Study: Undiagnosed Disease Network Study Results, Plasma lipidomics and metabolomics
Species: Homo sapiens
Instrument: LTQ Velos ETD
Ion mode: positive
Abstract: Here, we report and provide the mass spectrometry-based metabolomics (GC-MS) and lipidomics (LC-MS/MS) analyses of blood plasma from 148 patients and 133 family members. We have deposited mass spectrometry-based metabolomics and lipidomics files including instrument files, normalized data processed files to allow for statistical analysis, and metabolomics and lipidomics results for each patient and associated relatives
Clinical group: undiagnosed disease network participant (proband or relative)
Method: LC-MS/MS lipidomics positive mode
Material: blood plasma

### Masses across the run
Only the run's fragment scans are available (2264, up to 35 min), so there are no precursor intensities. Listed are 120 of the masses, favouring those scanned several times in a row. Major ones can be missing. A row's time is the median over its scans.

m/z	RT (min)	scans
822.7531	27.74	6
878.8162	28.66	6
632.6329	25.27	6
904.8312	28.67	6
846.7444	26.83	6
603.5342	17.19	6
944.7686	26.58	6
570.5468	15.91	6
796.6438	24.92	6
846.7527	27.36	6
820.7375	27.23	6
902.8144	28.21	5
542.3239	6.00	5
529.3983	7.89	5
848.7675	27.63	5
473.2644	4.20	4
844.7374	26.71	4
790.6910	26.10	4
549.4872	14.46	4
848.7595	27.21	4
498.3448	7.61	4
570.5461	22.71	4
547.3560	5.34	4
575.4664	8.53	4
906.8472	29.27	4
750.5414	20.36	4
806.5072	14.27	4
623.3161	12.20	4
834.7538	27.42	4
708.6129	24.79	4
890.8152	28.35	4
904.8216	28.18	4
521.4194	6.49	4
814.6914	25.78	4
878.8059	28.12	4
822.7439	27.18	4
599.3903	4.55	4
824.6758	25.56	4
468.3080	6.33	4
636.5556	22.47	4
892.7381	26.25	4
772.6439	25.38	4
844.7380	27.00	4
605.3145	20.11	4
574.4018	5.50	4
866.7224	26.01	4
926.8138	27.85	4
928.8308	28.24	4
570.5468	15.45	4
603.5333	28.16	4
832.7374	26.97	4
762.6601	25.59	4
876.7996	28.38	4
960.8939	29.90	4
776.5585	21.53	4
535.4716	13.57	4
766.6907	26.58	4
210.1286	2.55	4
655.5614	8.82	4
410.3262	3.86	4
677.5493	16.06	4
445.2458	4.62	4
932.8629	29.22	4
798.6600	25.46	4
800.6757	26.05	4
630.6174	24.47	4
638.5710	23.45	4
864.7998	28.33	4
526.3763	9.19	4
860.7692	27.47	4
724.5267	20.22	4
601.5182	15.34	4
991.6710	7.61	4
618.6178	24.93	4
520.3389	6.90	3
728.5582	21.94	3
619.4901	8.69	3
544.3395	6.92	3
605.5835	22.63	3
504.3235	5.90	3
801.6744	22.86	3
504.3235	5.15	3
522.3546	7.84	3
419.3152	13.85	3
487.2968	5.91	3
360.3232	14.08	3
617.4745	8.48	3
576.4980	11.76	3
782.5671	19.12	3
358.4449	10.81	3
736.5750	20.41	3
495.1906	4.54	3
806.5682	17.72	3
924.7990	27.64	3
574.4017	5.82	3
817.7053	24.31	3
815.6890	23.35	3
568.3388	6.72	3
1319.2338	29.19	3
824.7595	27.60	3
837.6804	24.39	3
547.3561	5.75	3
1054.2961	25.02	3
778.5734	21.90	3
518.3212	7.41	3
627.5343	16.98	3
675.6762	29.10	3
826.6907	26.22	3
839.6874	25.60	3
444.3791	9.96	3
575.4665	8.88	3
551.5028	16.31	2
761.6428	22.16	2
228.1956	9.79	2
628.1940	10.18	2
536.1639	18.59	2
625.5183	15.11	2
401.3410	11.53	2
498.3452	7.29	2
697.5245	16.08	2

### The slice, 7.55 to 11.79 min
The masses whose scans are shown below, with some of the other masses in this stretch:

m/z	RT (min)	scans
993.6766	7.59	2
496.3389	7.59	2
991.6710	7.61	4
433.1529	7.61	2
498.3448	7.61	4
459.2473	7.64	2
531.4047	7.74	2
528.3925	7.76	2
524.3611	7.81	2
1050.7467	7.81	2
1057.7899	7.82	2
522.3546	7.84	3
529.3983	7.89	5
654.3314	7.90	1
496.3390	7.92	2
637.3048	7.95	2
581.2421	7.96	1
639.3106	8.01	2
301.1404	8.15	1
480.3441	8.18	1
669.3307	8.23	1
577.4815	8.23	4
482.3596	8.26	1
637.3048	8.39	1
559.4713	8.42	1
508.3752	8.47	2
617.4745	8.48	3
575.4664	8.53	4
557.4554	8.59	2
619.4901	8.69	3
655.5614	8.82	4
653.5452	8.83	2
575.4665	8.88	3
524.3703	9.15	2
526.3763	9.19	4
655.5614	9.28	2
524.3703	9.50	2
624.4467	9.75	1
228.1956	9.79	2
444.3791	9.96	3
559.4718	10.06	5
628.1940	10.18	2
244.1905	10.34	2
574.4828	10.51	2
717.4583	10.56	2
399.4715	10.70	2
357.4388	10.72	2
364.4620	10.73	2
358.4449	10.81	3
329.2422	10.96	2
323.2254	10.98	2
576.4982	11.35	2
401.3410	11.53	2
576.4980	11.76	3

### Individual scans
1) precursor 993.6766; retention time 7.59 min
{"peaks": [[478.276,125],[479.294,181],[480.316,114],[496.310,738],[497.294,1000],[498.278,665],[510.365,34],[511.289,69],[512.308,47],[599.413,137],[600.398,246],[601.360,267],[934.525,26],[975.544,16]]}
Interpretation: Ion formula probably C48H101N2O14P2+. The selected precursor is its M+2 isotope peak.

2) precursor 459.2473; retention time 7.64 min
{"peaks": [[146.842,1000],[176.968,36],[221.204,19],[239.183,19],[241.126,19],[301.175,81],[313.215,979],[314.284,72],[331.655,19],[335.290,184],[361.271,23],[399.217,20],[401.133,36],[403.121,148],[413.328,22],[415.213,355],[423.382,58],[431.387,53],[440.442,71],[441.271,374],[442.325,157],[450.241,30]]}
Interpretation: Ion formula probably C21H41NaO7P+. This scan alone may not settle the call. Some main peaks are unassigned, so the spectrum may be mixed.

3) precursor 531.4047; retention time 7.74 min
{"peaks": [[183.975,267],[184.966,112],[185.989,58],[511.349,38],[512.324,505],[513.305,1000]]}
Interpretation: Ion formula probably C33H55O5+. This scan alone may not settle the call. Some main peaks are unassigned, so the spectrum may be mixed.

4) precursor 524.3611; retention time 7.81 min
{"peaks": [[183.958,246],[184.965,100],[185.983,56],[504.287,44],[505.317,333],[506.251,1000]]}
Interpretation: Ion formula C26H53NO7P+; adduct and structure open. The selected precursor is its M+2 isotope peak.

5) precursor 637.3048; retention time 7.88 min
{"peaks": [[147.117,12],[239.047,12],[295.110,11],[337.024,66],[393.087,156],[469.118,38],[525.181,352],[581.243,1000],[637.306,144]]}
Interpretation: Ion formula probably C33H51O8P2+. This ion alone may not settle the call.
Assigned peaks:
- 637.306 = C33H51O8P2+ (precursor)
- 581.243 = C29H43O8P2+
- 525.181 = C25H35O8P2+
- 393.087 = C15H23O8P2+
- 337.024 = C11H15O8P2+

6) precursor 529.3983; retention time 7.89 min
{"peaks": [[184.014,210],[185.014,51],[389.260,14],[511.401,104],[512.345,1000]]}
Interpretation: Ion formula probably C32H53N2O4+. This scan alone may not settle the call. Some main peaks are unassigned, so the spectrum may be mixed.

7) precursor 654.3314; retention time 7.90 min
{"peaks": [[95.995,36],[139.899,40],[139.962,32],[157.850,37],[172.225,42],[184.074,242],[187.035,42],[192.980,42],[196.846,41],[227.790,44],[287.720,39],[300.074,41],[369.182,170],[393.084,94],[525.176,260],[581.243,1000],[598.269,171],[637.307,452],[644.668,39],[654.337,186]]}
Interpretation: Ion formula probably C33H54NO8P2+. This scan alone may not settle the call.
Assigned peaks:
- 654.337 = C33H54NO8P2+ (precursor)
- 637.307 = C33H51O8P2+
- 598.269 = C29H46NO8P2+
- 581.243 = C29H43O8P2+
- 369.182 = C19H30O5P+
- 184.074 = C5H15NO4P+

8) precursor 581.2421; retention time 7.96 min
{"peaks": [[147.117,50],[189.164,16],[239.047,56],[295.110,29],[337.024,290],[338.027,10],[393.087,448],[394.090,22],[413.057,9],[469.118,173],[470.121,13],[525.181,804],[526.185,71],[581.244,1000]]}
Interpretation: Tentative formulas, best first: C30H37N4O6S+ 0.09. Losses from the precursor: C4H8 to 525.181. Small ions: 147.117 C11H15+.

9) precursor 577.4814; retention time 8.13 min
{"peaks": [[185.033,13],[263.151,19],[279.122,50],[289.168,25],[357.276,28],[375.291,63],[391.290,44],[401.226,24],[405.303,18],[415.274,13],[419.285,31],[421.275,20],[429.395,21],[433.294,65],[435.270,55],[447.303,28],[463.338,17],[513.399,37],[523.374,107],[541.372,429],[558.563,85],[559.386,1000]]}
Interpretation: Ion formula C36H65O5+; adduct and structure open. This scan alone may not settle the call. Some main peaks are unassigned, so the spectrum may be mixed.

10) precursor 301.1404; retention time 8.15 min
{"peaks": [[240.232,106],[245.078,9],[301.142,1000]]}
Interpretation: Ion formula C16H22NaO4+; adduct and structure open. This ion alone may not settle the call.

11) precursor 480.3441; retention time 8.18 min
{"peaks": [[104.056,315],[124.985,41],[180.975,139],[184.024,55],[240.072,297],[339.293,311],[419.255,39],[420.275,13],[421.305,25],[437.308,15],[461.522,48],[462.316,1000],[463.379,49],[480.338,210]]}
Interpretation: Ion formula C24H51NO6P+; adduct and structure open. This scan alone may not settle the call. Some main peaks are unassigned, so the spectrum may be mixed.

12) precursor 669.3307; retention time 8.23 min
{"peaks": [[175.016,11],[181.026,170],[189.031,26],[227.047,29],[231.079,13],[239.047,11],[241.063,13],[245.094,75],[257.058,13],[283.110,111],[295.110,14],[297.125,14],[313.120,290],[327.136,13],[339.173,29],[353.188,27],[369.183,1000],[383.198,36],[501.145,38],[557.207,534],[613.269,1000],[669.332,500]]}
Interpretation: Tentative formulas, best first: C34H55O9P2+ 0.24. Losses from the precursor: C4H8 to 613.269.

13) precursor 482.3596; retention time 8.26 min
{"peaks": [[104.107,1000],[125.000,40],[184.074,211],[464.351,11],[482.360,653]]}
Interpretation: Likely the lipid LPC O-16:0 (C24H52NO6P, [M+H]+).
Assigned peaks:
- 482.360 = C24H53NO6P+ (precursor)
- 184.074 = C5H15NO4P+
- 125.000 = C2H6O4P+
- 104.107 = C5H14NO+

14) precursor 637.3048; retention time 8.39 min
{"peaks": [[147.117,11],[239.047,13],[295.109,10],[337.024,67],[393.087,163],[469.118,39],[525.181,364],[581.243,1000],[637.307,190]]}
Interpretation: Tentative formulas, best first: C33H51O8P2+ 0.39. Losses from the precursor: C4H8 to 581.243.

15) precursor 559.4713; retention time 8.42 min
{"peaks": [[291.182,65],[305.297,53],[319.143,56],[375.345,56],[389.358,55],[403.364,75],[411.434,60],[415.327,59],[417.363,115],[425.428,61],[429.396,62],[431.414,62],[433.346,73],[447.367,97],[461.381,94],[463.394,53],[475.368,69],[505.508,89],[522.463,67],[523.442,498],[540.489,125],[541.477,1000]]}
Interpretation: Ion formula probably C36H63O4+. This scan alone may not settle the call. Some main peaks are unassigned, so the spectrum may be mixed.

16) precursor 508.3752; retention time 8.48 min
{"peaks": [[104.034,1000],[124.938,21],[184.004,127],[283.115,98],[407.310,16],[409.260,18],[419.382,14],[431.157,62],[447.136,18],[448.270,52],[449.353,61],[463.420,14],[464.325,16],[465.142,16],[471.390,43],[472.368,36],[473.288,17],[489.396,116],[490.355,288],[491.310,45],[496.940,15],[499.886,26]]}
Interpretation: Ion formula probably C26H55NO6P+.
Assigned peaks:
- 104.034 = C3H6NO3+

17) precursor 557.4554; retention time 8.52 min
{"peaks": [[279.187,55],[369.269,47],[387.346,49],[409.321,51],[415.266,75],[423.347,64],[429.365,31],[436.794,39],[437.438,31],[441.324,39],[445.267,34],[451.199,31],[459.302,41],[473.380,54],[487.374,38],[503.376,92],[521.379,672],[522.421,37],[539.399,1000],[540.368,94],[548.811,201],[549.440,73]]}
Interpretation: Ion formula probably C36H61O4+. Some main peaks are unassigned, so the spectrum may be mixed.

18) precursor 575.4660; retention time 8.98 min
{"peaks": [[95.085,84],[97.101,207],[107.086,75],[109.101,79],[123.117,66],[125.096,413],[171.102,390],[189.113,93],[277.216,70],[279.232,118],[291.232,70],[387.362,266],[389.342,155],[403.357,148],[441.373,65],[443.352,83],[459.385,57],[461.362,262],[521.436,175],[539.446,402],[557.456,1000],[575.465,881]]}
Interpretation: Ion formula C36H63O5+; adduct and structure open.
Assigned peaks:
- 575.465 = C36H63O5+ (precursor)
- 557.456 = C36H61O4+
- 539.446 = C36H59O3+
- 521.436 = C36H57O2+
- 461.362 = C29H49O4+
- 443.352 = C29H47O3+
- 441.373 = C30H49O2+
- 403.357 = C27H47O2+
- 389.342 = C26H45O2+
- 387.362 = C27H47O+
- 291.232 = C19H31O2+
- 279.232 = C18H31O2+
- 277.216 = C18H29O2+
- 189.113 = C9H17O4+
- 171.102 = C9H15O3+
- 125.096 = C8H13O+
- 123.117 = C9H15+
- 109.101 = C8H13+
- 107.086 = C8H11+
- 97.101 = C7H13+
- 95.085 = C7H11+

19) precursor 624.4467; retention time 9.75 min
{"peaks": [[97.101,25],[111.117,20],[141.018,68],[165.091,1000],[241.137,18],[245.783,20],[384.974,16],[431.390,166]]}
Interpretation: Likely formula C35H58O8 ([M+NH4]+, ion C35H62NO8+). Class: Prenol lipids.
Chance of each structure for C35H58O8 [M+NH4]+:
- Cc1c(C)c2c(c(C)c1OC1OC(C(=O)O)C(O)C(O)C1O)CCC(C)(CCCC(C)CCCC(C)CCCC(C)C)O2 (in silico) 21%
- other 79%
Assigned peaks:
- 431.390 = C29H51O2+
- 165.091 = C10H13O2+
- 141.018 = C6H5O4+

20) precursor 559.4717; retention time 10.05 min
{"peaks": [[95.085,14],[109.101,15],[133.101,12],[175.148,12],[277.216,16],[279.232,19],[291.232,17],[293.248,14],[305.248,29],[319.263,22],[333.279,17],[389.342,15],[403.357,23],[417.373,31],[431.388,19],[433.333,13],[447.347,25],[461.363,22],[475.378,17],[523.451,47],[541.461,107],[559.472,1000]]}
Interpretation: Ion formula C36H63O4+; adduct and structure open. Class: Fatty Acyls.
Assigned peaks:
- 559.472 = C36H63O4+ (precursor)
- 541.461 = C36H61O3+
- 523.451 = C36H59O2+
- 475.378 = C30H51O4+
- 461.363 = C29H49O4+
- 447.347 = C28H47O4+
- 433.333 = C27H45O4+
- 431.388 = C29H51O2+
- 417.373 = C28H49O2+
- 403.357 = C27H47O2+
- 389.342 = C26H45O2+
- 333.279 = C22H37O2+
- 319.263 = C21H35O2+
- 305.248 = C20H33O2+
- 293.248 = C19H33O2+
- 291.232 = C19H31O2+
- 279.232 = C18H31O2+
- 277.216 = C18H29O2+
- 175.148 = C13H19+
- 133.101 = C10H13+
- 109.101 = C8H13+
- 95.085 = C7H11+

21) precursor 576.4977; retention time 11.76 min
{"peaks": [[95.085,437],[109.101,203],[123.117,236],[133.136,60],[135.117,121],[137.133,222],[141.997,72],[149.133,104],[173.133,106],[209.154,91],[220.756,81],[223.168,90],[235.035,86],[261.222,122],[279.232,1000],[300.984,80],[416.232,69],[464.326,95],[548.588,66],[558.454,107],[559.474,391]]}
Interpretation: Likely formula C36H62O4 ([M+NH4]+, ion C36H66NO4+).
Chance of each structure for C36H62O4 [M+NH4]+:
- FAHFA 18:2/18:2, CCCCCC=CCC=CCCCCCCCC(=O)OC(C=CCC=CCCCCC)CCCCCCC(=O)O 7%
- CCCCCC=CCC=CCCCCCCCC(=O)OC(C=CC=CCCCCCCCC(=O)O)CCCCC 6%
- CCCCCC=CCC=CCCCCCCCC(=O)OC(CC=CCC=CCCCCCCCC(=O)O)CCC 6%
- CCCCCC=CCC=CCCCCCCCC(=O)OC(CCCCCCC=CCC=CCCCCC)C(=O)O 5%
- CCC=CCC=CCC=CCCCCCCCC(=O)OC(CC=CCCCCCCCC(=O)O)CCCCCC (in silico) 3%
- other 73%
Assigned peaks:
- 559.474 = C36H63O4+
- 279.232 = C18H31O2+
- 261.222 = C18H29O+
- 209.154 = C13H21O2+
- 173.133 = C13H17+
- 149.133 = C11H17+
- 137.133 = C10H17+
- 135.117 = C10H15+
- 123.117 = C9H15+
- 109.101 = C8H13+
- 95.085 = C7H11+

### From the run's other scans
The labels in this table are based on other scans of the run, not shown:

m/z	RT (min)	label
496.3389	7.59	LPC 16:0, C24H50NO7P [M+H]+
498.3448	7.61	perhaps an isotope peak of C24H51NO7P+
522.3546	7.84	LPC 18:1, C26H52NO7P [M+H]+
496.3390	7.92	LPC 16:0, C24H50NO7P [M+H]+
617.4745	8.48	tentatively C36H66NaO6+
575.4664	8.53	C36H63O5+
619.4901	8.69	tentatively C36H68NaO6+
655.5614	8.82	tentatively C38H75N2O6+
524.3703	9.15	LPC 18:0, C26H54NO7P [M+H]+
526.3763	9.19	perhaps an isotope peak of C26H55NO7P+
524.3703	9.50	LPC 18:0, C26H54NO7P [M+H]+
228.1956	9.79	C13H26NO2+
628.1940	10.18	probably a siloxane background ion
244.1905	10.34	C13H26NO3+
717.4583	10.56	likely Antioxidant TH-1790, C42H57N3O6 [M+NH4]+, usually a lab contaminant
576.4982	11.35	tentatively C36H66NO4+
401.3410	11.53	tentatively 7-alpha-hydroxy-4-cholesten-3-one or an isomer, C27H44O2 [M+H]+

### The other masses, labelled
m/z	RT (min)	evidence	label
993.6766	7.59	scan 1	perhaps an isotope peak of C48H101N2O14P2+
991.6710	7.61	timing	probably [2M+H]+ of the molecule that gives 496.3389 (LPC 16:0)
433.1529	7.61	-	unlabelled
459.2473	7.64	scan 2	tentatively C21H41NaO7P+ (the spectrum may be mixed)
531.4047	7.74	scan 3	tentatively C33H55O5+ (the spectrum may be mixed)
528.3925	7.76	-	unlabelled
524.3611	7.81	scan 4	perhaps an isotope peak of C26H53NO7P+
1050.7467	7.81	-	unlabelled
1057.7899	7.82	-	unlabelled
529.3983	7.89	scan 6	tentatively C32H53N2O4+ (the spectrum may be mixed)
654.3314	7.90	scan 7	tentatively C33H54NO8P2+
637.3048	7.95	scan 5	tentatively C33H51O8P2+
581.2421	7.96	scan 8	unlabelled
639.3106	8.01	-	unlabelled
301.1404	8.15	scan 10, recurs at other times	probably C16H22NaO4+ (perhaps background, or a peak's tail)
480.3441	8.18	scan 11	probably C24H51NO6P+ (the spectrum may be mixed)
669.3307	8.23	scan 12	unlabelled
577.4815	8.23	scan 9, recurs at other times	probably C36H65O5+ (the spectrum may be mixed) (perhaps background, or a peak's tail)
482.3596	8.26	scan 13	likely LPC O-16:0, C24H52NO6P [M+H]+
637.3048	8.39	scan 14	unlabelled
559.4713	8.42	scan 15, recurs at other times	tentatively C36H63O4+ (the spectrum may be mixed) (perhaps background, or a peak's tail)
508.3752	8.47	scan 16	tentatively C26H55NO6P+
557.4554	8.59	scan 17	tentatively C36H61O4+ (the spectrum may be mixed)
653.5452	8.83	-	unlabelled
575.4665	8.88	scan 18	C36H63O5+
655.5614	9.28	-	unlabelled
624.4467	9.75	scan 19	probably C35H58O8 [M+NH4]+
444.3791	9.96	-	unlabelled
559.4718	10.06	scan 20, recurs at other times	C36H63O4+ (perhaps background, or a peak's tail)
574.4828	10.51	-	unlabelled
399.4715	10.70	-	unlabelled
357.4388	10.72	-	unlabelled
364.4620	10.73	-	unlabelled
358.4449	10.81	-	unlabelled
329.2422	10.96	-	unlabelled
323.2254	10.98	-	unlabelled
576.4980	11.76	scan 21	probably C36H62O4 [M+NH4]+

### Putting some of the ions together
- At 7.59 min, 2 masses probably come from one molecule, LPC 16:0 (C24H50NO7P): 496.3389 [M+H]+ and 991.6710 [2M+H]+.